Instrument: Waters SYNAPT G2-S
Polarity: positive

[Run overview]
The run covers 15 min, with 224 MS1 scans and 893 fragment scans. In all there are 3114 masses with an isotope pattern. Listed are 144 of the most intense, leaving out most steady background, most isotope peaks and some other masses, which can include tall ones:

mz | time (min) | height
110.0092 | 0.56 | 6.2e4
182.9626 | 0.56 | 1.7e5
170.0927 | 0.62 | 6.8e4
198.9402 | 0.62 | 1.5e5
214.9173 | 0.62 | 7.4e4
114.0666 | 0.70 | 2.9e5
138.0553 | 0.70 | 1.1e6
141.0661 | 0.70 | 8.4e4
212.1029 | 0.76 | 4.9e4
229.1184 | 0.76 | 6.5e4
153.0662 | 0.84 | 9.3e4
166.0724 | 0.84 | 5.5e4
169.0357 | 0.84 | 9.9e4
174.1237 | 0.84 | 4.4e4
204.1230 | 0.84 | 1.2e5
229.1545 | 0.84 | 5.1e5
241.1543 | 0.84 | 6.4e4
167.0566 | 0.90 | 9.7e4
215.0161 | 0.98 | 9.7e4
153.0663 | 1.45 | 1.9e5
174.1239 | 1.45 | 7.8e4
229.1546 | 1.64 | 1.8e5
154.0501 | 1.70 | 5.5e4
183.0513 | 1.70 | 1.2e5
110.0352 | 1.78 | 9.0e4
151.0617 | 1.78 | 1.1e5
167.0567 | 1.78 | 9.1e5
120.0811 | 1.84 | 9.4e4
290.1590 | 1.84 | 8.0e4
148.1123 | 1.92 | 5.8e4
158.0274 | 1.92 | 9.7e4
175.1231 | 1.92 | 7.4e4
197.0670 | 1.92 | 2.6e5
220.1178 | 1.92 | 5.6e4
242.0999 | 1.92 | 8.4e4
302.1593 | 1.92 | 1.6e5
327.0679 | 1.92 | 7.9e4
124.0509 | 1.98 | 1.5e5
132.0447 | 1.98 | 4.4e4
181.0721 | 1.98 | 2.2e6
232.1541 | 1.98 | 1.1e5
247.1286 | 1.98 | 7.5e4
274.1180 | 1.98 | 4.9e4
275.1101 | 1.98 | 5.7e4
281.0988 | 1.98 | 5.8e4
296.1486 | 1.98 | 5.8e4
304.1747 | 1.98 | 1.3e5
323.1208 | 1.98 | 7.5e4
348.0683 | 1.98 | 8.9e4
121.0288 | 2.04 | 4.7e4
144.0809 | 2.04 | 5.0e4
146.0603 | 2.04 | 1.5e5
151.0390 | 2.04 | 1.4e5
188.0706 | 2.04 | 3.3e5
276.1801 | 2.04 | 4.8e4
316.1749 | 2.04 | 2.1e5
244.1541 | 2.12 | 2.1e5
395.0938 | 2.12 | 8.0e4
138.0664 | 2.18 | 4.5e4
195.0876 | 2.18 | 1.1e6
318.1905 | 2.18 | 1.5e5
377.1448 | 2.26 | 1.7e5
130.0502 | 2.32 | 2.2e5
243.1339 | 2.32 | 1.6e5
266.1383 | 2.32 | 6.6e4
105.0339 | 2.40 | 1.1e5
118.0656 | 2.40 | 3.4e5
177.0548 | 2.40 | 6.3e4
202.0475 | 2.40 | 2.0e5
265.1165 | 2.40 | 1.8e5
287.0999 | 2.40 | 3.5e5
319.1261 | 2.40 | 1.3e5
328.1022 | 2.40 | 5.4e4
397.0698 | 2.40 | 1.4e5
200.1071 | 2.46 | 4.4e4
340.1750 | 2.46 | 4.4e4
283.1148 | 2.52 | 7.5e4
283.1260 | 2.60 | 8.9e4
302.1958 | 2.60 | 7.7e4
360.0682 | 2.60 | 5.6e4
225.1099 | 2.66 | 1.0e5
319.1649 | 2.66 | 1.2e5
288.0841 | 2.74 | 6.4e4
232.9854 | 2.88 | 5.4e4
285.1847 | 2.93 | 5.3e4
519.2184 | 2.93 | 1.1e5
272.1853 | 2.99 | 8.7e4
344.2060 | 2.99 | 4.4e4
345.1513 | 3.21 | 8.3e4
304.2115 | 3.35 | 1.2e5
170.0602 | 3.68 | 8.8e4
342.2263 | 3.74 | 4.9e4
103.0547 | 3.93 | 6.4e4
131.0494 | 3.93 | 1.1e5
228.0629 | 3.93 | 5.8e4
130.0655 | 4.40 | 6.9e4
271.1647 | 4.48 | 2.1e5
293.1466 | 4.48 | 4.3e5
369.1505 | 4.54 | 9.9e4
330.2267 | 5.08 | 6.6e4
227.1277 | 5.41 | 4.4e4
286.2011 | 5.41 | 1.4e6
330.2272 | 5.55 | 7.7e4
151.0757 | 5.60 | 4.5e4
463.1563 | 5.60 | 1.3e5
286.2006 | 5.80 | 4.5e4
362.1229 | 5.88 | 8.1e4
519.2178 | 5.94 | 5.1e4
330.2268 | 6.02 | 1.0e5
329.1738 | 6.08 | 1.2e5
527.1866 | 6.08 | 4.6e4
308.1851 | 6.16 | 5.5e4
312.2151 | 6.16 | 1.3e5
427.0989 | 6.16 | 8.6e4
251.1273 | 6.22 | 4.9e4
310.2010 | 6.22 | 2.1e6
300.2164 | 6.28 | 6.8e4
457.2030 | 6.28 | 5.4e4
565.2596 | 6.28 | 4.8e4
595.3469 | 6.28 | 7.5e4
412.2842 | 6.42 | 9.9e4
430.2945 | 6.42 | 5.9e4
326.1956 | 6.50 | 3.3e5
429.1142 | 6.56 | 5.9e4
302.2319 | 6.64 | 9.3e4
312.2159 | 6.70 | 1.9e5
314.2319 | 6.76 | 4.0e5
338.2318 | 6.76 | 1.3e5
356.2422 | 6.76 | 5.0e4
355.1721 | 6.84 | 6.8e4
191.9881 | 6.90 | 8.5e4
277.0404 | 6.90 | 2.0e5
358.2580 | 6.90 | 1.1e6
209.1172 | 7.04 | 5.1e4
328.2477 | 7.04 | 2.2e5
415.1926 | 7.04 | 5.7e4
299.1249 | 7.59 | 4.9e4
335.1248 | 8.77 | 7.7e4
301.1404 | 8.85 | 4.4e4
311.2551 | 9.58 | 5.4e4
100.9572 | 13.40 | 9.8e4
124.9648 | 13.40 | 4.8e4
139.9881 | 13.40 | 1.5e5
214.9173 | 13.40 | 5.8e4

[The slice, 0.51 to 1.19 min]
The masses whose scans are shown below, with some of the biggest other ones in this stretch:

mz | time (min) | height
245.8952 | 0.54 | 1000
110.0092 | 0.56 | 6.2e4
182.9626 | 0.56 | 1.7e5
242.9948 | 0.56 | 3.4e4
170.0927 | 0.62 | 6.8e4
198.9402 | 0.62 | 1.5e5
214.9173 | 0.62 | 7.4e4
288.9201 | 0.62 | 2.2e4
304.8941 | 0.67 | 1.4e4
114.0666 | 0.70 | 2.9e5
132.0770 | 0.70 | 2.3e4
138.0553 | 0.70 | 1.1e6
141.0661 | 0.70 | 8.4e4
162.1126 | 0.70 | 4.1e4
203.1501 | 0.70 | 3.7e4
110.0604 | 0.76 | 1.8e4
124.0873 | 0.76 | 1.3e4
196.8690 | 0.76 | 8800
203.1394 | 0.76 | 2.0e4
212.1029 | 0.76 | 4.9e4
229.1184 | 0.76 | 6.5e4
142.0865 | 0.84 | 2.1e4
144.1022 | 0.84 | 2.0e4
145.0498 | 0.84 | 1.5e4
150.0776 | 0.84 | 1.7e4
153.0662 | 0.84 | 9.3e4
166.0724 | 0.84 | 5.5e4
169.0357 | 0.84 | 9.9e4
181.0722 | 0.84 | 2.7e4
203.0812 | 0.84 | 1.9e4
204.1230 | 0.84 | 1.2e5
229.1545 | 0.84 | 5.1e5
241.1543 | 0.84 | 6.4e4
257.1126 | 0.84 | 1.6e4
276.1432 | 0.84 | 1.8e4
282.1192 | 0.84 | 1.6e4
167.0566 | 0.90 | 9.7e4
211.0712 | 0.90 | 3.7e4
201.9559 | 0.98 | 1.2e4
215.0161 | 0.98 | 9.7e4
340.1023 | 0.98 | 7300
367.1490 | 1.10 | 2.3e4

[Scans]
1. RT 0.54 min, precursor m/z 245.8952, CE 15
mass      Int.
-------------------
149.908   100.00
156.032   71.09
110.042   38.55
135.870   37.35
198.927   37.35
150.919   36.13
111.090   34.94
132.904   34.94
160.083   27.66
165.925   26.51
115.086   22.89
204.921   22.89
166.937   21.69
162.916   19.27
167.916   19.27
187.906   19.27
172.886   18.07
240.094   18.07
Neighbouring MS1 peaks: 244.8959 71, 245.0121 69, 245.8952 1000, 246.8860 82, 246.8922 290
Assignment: Reads as inorganic or metal-containing ion. A better scan would help confirm this. (p = 0.78)

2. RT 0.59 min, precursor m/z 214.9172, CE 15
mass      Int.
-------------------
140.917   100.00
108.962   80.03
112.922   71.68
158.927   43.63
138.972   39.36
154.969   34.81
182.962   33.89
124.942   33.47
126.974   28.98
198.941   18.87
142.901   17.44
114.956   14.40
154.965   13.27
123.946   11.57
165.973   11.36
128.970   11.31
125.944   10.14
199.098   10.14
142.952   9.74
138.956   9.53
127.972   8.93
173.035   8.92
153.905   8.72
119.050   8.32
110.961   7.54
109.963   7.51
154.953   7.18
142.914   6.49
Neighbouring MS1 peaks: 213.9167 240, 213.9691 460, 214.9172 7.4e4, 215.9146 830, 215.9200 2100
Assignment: Reads as inorganic or metal-containing ion. (p = 0.80)

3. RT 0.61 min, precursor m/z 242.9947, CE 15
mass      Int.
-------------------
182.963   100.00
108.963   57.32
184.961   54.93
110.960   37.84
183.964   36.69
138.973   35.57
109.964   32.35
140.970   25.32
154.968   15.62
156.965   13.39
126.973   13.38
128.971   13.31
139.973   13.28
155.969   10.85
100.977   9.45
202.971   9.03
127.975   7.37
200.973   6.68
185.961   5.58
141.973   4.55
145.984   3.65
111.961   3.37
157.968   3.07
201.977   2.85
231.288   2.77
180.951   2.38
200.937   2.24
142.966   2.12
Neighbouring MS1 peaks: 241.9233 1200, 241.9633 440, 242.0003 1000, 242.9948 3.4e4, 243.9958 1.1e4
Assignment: Reads as inorganic or metal-containing ion. (p = 0.80)

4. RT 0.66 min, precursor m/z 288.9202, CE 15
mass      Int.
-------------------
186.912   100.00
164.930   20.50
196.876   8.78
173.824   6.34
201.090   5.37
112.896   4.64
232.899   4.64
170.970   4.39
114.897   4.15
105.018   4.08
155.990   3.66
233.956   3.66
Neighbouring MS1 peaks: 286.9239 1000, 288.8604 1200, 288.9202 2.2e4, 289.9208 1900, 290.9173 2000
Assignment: Reads as inorganic or metal-containing ion. (p = 0.80)

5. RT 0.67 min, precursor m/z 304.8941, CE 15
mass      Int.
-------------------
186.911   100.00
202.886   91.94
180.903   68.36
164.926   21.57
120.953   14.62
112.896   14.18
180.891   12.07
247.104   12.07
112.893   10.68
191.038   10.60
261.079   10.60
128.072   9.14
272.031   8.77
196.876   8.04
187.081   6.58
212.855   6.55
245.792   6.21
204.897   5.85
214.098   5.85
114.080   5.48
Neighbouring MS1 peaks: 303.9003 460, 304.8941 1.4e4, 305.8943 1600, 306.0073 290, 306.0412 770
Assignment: Reads as inorganic or metal-containing ion. (p = 0.80)

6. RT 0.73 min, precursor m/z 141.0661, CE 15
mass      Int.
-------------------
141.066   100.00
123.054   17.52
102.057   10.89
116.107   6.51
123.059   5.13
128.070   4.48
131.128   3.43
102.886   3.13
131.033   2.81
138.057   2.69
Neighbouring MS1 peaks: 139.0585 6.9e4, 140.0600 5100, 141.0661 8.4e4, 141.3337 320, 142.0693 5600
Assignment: The ion is C6H9N2O2+. A better scan would help confirm this.

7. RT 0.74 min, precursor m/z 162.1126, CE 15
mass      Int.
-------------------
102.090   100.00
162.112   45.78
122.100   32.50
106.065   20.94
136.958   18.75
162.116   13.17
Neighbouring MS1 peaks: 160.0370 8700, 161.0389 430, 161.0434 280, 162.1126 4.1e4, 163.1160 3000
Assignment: The ion is C7H16NO3+. (p = 0.96).
Peak formulas, by exact mass:
m/z 162.112 C7H16NO3+ (precursor)
m/z 102.090 C5H12NO+

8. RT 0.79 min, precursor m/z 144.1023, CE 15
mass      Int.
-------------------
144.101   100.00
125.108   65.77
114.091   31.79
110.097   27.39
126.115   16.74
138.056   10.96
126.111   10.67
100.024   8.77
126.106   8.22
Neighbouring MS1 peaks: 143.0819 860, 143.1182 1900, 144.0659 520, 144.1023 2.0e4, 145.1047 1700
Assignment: The ion is C7H14NO2+. A better scan would help confirm this.

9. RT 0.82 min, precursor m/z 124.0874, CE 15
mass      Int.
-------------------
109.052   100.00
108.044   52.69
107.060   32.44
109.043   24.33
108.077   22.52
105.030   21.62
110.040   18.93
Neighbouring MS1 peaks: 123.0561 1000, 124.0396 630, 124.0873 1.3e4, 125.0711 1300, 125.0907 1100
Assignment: The ion is C6H10N3+. May be an in-source fragment.

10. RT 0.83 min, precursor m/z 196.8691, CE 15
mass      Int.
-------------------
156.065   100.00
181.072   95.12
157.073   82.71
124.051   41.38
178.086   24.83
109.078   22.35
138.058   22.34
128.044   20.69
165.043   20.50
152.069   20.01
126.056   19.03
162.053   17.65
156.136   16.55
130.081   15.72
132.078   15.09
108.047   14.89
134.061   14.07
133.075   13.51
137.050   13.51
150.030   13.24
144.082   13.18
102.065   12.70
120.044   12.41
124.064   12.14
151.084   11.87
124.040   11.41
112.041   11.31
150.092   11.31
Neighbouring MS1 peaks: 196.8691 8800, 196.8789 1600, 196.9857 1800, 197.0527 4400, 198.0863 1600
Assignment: No confident formula. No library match. The spectrum may be mixed.

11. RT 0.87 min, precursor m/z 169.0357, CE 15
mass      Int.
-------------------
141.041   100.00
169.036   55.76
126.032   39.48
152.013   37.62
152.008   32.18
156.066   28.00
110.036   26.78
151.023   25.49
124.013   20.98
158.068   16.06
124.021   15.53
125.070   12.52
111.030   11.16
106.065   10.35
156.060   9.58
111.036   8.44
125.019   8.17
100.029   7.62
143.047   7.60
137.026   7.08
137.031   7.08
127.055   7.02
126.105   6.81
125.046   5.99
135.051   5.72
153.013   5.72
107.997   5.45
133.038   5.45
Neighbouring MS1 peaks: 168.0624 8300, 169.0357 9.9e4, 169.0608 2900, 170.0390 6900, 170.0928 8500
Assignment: [M+H]+ of C5H4N4O3; best candidate, uncertain: Uric acid, O=c1[nH]c(=O)c2[nH]c(O)nc2[nH]1.

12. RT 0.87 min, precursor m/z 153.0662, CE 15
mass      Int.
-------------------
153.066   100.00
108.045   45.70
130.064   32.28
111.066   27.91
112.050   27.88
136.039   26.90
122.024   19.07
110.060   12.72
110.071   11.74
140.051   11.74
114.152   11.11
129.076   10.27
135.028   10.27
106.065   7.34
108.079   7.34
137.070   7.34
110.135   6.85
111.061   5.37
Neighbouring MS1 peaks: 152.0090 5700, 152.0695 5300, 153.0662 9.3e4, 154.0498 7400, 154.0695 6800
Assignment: The ion is C7H9N2O2+.

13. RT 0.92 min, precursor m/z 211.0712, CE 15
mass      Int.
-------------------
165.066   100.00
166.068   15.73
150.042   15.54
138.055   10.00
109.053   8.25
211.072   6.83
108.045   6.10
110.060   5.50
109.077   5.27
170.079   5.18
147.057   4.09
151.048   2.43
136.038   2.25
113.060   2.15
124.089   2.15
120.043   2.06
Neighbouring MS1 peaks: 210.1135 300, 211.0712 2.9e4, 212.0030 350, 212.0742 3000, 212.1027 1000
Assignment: [M+H]+ of C9H10N2O4; best candidate, uncertain: 2-[(1-methyl-6-oxopyridine-3-carbonyl)amino]acetic acid, Cn1cc(C(=O)NCC(=O)O)ccc1=O. (p = 0.62). Likely class: Carboxylic acids and derivatives.
Chance of each structure for C9H10N2O4 [M+H]+:
2-[(1-methyl-6-oxopyridine-3-carbonyl)amino]acetic acid, Cn1cc(C(=O)NCC(=O)O)ccc1=O (0.62)
other (0.38)
Peak formulas, by exact mass:
m/z 211.072 C9H11N2O4+ (precursor)
m/z 165.066 C8H9N2O2+
m/z 147.057 C8H7N2O+
m/z 138.055 C7H8NO2+
m/z 110.060 C6H8NO+
m/z 109.077 C6H9N2+
m/z 108.045 C6H6NO+

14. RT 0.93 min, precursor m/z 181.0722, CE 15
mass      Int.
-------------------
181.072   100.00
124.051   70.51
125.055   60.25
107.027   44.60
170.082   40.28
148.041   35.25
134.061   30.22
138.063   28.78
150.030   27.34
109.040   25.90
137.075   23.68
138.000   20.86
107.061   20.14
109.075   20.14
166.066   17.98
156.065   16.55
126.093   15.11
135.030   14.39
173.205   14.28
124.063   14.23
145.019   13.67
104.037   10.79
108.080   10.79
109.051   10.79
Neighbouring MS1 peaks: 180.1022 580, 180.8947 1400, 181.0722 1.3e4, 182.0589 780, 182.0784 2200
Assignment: Ion formula probably C7H9N4O2+. A better scan would help confirm this. Much of the strong signal is not assigned to this ion.

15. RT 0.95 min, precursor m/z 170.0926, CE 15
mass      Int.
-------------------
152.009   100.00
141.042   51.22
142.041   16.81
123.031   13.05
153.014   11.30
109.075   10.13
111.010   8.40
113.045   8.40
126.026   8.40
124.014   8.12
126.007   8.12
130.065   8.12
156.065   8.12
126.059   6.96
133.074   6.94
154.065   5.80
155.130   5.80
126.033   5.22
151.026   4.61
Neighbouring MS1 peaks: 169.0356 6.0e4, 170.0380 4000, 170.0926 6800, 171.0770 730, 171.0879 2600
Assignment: Ion formula probably C7H12N3O2+. Much of the strong signal is not assigned to this ion. The spectrum may be mixed.

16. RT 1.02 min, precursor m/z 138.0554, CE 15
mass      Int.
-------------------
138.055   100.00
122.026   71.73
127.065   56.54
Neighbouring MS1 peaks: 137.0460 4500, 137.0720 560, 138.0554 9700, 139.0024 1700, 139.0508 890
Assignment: The ion is C7H8NO2+. A better scan would help confirm this.

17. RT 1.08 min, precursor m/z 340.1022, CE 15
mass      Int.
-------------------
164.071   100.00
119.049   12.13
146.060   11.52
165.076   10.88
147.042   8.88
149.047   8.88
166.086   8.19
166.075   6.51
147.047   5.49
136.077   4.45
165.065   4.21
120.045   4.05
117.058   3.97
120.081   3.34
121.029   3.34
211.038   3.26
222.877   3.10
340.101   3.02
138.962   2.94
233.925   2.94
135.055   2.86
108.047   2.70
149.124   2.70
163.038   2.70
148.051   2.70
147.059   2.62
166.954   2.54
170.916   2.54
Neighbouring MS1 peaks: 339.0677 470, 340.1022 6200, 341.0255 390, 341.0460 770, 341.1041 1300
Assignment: Likely formula C15H17NO8 ([M+H]+, ion C15H18NO8+). (p = 0.81).
Peak formulas, by exact mass:
m/z 340.101 C15H18NO8+ (precursor)
m/z 166.086 C9H12NO2+
m/z 164.071 C9H10NO2+
m/z 146.060 C9H8NO+
m/z 120.045 C7H6NO+
m/z 119.049 C8H7O+

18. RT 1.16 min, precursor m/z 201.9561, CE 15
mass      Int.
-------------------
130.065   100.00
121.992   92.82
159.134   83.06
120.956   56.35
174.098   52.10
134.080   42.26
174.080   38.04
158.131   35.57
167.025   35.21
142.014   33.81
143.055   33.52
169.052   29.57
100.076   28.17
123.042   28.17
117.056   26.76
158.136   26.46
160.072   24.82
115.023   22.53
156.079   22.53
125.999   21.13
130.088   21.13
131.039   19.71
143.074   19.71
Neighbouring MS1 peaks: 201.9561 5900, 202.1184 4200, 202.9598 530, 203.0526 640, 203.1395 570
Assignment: No confident formula. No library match. The spectrum may be mixed.

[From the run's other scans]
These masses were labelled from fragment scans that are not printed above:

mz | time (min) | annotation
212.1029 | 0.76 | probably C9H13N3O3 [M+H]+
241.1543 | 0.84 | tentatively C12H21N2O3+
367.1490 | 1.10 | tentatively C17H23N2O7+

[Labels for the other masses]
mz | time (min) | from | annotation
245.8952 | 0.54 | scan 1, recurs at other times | probably an inorganic or metal-containing ion (perhaps background, or a peak's tail)
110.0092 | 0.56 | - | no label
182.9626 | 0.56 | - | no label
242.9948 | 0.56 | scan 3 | probably an inorganic or metal-containing ion
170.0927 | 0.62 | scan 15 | tentatively C7H12N3O2+ (the spectrum may be mixed)
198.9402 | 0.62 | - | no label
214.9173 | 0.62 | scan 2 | probably an inorganic or metal-containing ion
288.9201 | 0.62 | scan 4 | probably an inorganic or metal-containing ion
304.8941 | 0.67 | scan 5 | probably an inorganic or metal-containing ion
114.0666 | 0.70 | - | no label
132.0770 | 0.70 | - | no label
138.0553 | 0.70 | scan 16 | probably C7H8NO2+
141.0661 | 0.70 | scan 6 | probably C6H9N2O2+
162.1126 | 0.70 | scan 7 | C7H16NO3+
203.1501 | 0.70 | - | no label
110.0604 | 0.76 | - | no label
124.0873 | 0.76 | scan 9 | probably C6H10N3+
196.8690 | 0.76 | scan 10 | no label
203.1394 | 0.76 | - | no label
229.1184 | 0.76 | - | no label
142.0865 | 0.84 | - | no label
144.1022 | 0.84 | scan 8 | probably C7H14NO2+
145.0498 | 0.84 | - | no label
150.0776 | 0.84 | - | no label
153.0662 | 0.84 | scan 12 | probably C7H9N2O2+
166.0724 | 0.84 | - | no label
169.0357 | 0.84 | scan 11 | tentatively Uric acid, C5H4N4O3 [M+H]+
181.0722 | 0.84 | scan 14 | tentatively C7H9N4O2+ (the spectrum may be mixed)
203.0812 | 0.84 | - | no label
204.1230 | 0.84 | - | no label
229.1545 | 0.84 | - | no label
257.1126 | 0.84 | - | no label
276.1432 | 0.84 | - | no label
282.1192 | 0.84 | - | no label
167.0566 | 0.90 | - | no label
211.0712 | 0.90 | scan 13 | tentatively 2-[(1-methyl-6-oxopyridine-3-carbonyl)amino]acetic acid, C9H10N2O4 [M+H]+
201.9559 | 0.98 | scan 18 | no label
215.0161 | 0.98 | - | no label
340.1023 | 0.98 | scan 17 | probably C15H17NO8 [M+H]+